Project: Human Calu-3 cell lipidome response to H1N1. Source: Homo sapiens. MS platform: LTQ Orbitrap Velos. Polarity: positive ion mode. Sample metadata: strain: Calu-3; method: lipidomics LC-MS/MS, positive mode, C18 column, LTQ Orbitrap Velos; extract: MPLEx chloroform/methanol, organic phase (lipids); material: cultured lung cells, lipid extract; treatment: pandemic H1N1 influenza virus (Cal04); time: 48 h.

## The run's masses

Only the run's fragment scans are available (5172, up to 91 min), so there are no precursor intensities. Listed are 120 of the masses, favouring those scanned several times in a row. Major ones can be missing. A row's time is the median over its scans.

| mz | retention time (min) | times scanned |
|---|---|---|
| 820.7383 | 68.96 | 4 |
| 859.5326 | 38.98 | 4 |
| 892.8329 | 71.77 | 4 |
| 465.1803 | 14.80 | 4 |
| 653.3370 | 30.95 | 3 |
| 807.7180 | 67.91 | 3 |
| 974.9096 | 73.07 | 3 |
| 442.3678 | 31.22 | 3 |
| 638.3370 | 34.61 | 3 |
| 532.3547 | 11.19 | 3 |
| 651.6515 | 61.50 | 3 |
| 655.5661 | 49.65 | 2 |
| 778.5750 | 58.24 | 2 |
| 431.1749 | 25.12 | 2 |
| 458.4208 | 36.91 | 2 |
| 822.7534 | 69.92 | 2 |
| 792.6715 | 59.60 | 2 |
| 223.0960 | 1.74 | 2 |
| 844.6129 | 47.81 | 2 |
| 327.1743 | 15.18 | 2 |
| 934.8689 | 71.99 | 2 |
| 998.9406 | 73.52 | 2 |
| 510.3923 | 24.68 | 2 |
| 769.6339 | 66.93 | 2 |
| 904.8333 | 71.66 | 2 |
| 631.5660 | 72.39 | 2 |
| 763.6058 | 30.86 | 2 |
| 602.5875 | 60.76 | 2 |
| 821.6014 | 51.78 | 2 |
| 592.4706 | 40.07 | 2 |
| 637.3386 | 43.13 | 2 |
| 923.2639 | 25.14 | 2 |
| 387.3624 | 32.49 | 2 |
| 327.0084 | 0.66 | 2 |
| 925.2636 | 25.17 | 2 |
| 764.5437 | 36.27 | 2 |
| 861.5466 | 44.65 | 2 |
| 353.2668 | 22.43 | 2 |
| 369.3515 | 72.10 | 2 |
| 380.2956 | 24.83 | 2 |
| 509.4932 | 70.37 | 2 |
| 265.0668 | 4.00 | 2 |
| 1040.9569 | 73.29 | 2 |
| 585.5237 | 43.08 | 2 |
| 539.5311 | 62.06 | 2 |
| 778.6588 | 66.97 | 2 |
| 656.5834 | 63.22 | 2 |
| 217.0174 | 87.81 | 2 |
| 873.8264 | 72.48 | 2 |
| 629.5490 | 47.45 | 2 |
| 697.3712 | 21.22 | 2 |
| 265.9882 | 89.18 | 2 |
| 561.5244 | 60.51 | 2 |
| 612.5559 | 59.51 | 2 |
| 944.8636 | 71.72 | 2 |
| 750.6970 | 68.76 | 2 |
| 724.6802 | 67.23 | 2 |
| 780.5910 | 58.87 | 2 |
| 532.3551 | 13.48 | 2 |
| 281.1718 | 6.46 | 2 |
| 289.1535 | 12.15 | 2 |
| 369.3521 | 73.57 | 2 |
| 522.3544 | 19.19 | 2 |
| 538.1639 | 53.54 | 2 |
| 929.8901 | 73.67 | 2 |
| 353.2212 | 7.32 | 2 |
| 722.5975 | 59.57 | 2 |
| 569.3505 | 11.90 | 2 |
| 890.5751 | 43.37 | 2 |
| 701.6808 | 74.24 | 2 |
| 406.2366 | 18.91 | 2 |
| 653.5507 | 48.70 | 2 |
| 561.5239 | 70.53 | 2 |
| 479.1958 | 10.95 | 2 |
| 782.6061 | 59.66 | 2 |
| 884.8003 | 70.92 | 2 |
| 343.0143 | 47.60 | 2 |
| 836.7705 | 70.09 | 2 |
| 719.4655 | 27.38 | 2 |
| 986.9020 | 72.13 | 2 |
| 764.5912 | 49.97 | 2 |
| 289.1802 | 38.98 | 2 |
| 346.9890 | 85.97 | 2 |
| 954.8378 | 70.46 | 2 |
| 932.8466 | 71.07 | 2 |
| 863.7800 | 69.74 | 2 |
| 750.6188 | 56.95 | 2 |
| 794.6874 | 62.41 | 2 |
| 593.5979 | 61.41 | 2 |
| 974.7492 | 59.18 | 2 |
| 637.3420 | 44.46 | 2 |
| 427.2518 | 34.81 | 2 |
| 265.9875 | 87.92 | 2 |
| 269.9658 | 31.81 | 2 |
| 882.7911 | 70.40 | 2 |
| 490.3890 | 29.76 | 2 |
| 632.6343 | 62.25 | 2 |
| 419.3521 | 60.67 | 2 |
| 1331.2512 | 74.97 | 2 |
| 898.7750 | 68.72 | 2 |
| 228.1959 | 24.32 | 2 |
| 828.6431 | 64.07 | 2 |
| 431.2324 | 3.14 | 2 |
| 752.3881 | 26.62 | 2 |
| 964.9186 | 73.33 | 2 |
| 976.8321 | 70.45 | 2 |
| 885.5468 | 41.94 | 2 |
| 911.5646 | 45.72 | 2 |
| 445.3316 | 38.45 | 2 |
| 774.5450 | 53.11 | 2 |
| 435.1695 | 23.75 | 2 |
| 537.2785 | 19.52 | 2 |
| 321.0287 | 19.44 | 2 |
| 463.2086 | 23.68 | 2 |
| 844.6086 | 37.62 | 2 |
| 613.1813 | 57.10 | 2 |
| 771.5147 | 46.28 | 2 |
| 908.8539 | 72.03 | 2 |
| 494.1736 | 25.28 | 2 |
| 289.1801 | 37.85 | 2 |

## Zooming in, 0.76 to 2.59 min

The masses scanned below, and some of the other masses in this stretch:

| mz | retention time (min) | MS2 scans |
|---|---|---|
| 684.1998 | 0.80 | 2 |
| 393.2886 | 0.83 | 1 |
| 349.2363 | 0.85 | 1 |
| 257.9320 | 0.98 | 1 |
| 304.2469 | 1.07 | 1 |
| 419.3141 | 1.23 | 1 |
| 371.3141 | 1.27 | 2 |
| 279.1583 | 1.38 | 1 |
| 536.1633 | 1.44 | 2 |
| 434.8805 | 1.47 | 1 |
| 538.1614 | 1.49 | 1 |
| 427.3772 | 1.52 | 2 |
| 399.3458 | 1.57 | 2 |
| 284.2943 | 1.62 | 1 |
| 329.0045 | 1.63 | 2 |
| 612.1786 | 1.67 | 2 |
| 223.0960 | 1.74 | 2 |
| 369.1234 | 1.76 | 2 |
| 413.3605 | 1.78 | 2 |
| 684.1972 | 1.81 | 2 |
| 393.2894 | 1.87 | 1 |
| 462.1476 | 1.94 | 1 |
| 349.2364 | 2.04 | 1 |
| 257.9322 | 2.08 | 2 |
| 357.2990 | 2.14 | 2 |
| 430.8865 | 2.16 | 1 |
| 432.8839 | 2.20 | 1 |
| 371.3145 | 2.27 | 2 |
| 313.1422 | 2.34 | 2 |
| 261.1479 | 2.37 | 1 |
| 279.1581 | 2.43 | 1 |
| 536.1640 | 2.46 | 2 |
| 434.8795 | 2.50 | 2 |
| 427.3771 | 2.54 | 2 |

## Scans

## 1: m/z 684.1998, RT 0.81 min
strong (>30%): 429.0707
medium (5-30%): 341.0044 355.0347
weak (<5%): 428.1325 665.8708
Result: Likely siloxane background ion. This scan alone may not settle the call.

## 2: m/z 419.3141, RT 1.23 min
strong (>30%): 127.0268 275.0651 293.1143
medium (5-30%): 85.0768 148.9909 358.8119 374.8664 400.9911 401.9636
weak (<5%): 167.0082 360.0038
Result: Tentative composition C26H43O4+. This scan alone may not settle the call. Some main peaks are unassigned, so the spectrum may be mixed.

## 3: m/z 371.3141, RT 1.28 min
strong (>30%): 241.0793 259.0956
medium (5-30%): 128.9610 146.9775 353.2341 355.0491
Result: The ion is C22H43O4+. This scan alone may not settle the call. Some main peaks are unassigned, so the spectrum may be mixed.

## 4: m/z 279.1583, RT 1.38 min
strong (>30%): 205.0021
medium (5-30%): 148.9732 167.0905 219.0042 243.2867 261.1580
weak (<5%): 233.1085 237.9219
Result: Tentative composition C16H23O4+. This scan alone may not settle the call. Some main peaks are unassigned, so the spectrum may be mixed.

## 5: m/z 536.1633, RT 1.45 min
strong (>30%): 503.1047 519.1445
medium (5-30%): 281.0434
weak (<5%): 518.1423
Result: Likely siloxane background ion. This scan alone may not settle the call.

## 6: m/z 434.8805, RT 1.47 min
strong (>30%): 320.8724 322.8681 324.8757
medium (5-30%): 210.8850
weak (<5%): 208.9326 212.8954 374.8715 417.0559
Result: Likely inorganic or metal-containing ion.

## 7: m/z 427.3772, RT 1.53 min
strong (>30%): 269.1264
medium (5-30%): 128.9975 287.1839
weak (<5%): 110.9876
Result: The ion is C26H51O4+. This scan alone may not settle the call. Some main peaks are unassigned, so the spectrum may be mixed.

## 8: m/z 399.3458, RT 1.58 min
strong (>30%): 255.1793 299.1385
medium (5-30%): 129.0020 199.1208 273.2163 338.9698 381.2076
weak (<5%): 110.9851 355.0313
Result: Tentative composition C24H47O4+. This scan alone may not settle the call. Some main peaks are unassigned, so the spectrum may be mixed.

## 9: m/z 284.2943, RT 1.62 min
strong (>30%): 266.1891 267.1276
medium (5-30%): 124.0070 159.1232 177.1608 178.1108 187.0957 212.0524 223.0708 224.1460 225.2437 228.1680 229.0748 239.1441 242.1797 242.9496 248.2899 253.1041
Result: Tentative composition C18H38NO+. Some main peaks are unassigned, so the spectrum may be mixed.

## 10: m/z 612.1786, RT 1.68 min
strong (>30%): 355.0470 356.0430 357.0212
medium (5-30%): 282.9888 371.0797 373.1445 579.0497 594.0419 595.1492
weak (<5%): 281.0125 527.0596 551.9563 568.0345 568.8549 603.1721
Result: Likely siloxane background ion. This scan alone may not settle the call.

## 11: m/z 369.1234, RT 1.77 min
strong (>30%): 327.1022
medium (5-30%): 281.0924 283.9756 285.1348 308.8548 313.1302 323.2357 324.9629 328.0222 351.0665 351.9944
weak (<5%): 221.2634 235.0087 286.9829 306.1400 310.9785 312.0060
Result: Tentative composition C21H22O4P+. This scan alone may not settle the call. Some main peaks are unassigned, so the spectrum may be mixed.

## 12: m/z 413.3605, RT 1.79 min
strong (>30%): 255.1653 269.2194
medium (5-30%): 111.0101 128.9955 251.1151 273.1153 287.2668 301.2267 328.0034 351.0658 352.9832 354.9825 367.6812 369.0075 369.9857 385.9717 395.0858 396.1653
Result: Tentative composition C25H49O4+. This scan alone may not settle the call. Some main peaks are unassigned, so the spectrum may be mixed.

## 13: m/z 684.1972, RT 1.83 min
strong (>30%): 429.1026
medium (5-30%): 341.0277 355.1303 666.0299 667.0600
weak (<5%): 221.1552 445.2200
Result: Likely siloxane background ion. This scan alone may not settle the call.

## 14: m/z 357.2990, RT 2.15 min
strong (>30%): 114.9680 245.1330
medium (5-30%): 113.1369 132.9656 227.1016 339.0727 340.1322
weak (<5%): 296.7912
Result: Tentative composition C21H41O4+. This scan alone may not settle the call. Some main peaks are unassigned, so the spectrum may be mixed.

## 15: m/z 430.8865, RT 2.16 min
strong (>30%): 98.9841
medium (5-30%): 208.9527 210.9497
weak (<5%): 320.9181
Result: Likely inorganic or metal-containing ion.

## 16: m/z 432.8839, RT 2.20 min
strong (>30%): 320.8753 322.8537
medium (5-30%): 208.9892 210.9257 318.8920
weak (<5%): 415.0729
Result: Likely inorganic or metal-containing ion.

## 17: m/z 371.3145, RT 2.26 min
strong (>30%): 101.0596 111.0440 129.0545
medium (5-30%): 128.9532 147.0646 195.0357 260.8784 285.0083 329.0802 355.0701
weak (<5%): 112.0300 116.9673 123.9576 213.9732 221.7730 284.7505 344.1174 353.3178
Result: [M+H]+ of C22H42O4; a weak lead is Di(2-ethylhexyl) adipate, CCCCC(CC)COC(=O)CCCCC(=O)OCC(CC)CCCC or something close to it.
Peak assignments: 101.0596: C5H9O2+ | 111.0440: C6H7O2+ | 129.0545: C6H9O3+ | 147.0646: C6H11O4+
Structure candidates for C22H42O4 [M+H]+, most likely first: Di(2-ethylhexyl) adipate, CCCCC(CC)COC(=O)CCCCC(=O)OCC(CC)CCCC, p=0.36 | Dioctyl adipate, CCCCCCCCOC(=O)CCCCC(=O)OCCCCCCCC, p=0.05 | other, p=0.59

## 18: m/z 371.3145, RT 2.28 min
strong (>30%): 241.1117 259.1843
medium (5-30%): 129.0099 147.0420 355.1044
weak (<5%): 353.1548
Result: The ion is C22H43O4+. This scan alone may not settle the call. Some main peaks are unassigned, so the spectrum may be mixed.

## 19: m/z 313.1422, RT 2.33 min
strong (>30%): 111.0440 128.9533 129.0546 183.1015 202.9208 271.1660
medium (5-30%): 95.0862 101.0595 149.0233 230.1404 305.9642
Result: Tentative composition C19H21O4+. This scan alone may not settle the call.
Peak assignments: 95.0862: C7H11+ | 101.0595: C5H9O2+ | 111.0440: C6H7O2+ | 129.0546: C6H9O3+ | 149.0233: C8H5O3+ | 183.1015: C10H15O3+

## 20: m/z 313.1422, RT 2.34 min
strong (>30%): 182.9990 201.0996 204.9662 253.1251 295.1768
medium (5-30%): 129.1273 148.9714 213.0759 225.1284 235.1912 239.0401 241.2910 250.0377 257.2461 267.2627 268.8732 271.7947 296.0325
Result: Tentative composition C19H21O4+. This scan alone may not settle the call. Some main peaks are unassigned, so the spectrum may be mixed.

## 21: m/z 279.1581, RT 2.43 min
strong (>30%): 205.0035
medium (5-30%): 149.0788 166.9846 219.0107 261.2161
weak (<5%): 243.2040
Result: Tentative composition C16H23O4+. This scan alone may not settle the call. Some main peaks are unassigned, so the spectrum may be mixed.

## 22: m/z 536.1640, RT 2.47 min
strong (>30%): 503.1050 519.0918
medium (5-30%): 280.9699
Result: Likely siloxane background ion. This scan alone may not settle the call.

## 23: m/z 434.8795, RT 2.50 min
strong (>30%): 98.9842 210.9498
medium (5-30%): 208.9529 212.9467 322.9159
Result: Likely inorganic or metal-containing ion.

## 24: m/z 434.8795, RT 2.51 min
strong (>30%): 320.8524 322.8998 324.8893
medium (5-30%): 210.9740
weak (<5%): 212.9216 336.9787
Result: Likely inorganic or metal-containing ion.

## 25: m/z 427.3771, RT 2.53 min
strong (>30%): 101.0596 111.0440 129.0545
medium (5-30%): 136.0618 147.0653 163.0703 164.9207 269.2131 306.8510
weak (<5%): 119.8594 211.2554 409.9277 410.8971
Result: C26H51O4+; most likely C26H50O4 as [M+H]+. No structure assigned.
Peak assignments: 101.0596: C5H9O2+ | 111.0440: C6H7O2+ | 129.0545: C6H9O3+ | 147.0653: C6H11O4+
Structure candidates for C26H50O4 [M+H]+, most likely first: bis(8-methylnonyl) hexanedioate, CC(C)CCCCCCCOC(=O)CCCCC(=O)OCCCCCCCC(C)C, p=0.21 | didecyl hexanedioate, CCCCCCCCCCOC(=O)CCCCC(=O)OCCCCCCCCCC, p=0.08 | bis(5-methyl-2-propan-2-ylhexyl) hexanedioate, CC(C)CCC(COC(=O)CCCCC(=O)OCC(CCC(C)C)C(C)C)C(C)C, p=0.03 | other, p=0.68

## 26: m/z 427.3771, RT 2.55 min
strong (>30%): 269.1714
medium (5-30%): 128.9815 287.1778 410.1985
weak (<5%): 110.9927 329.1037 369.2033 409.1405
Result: The ion is C26H51O4+. This scan alone may not settle the call. Some main peaks are unassigned, so the spectrum may be mixed.

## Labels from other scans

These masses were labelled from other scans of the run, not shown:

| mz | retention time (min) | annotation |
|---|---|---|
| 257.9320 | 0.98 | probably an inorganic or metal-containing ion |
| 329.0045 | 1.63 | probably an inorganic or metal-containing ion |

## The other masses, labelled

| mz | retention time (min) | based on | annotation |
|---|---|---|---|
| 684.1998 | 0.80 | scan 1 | probably a siloxane background ion |
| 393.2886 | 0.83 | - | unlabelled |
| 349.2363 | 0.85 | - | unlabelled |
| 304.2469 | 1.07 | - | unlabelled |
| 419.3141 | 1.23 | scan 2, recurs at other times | tentatively C26H43O4+ (the spectrum may be mixed) (perhaps background, or a peak's tail) |
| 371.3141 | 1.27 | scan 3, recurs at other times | probably C22H43O4+ (the spectrum may be mixed) (perhaps background, or a peak's tail) |
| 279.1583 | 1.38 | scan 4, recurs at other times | tentatively C16H23O4+ (the spectrum may be mixed) (perhaps background, or a peak's tail) |
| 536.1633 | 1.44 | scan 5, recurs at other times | probably a siloxane background ion (perhaps background, or a peak's tail) |
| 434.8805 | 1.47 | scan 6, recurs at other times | probably an inorganic or metal-containing ion (perhaps background, or a peak's tail) |
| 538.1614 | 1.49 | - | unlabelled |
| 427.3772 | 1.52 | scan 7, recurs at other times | probably C26H51O4+ (the spectrum may be mixed) (perhaps background, or a peak's tail) |
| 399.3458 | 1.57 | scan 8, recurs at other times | tentatively C24H47O4+ (the spectrum may be mixed) (perhaps background, or a peak's tail) |
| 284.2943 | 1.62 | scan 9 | tentatively C18H38NO+ (the spectrum may be mixed) |
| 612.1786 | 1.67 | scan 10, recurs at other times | probably a siloxane background ion (perhaps background, or a peak's tail) |
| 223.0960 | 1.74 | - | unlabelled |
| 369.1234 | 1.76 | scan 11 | tentatively C21H22O4P+ (the spectrum may be mixed) |
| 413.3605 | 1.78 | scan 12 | tentatively C25H49O4+ (the spectrum may be mixed) |
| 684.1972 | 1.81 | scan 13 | probably a siloxane background ion |
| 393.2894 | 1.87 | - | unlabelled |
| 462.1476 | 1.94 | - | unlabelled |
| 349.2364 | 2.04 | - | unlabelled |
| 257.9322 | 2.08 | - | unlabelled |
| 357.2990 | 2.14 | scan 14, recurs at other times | tentatively C21H41O4+ (the spectrum may be mixed) (perhaps background, or a peak's tail) |
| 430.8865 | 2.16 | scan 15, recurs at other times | probably an inorganic or metal-containing ion (perhaps background, or a peak's tail) |
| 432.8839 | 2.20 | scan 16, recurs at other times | probably an inorganic or metal-containing ion (perhaps background, or a peak's tail) |
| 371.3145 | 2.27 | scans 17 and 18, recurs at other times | tentatively Di(2-ethylhexyl) adipate or an isomer, C22H42O4 [M+H]+, usually a lab contaminant (perhaps background, or a peak's tail) |
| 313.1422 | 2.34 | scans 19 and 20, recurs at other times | tentatively C19H21O4+ (perhaps background, or a peak's tail) |
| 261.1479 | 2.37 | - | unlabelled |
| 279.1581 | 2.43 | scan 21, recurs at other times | tentatively C16H23O4+ (the spectrum may be mixed) (perhaps background, or a peak's tail) |
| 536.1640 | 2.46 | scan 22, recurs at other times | probably a siloxane background ion (perhaps background, or a peak's tail) |
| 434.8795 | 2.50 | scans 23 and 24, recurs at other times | probably an inorganic or metal-containing ion (perhaps background, or a peak's tail) |
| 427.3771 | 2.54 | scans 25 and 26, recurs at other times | probably C26H50O4 [M+H]+ (perhaps background, or a peak's tail) |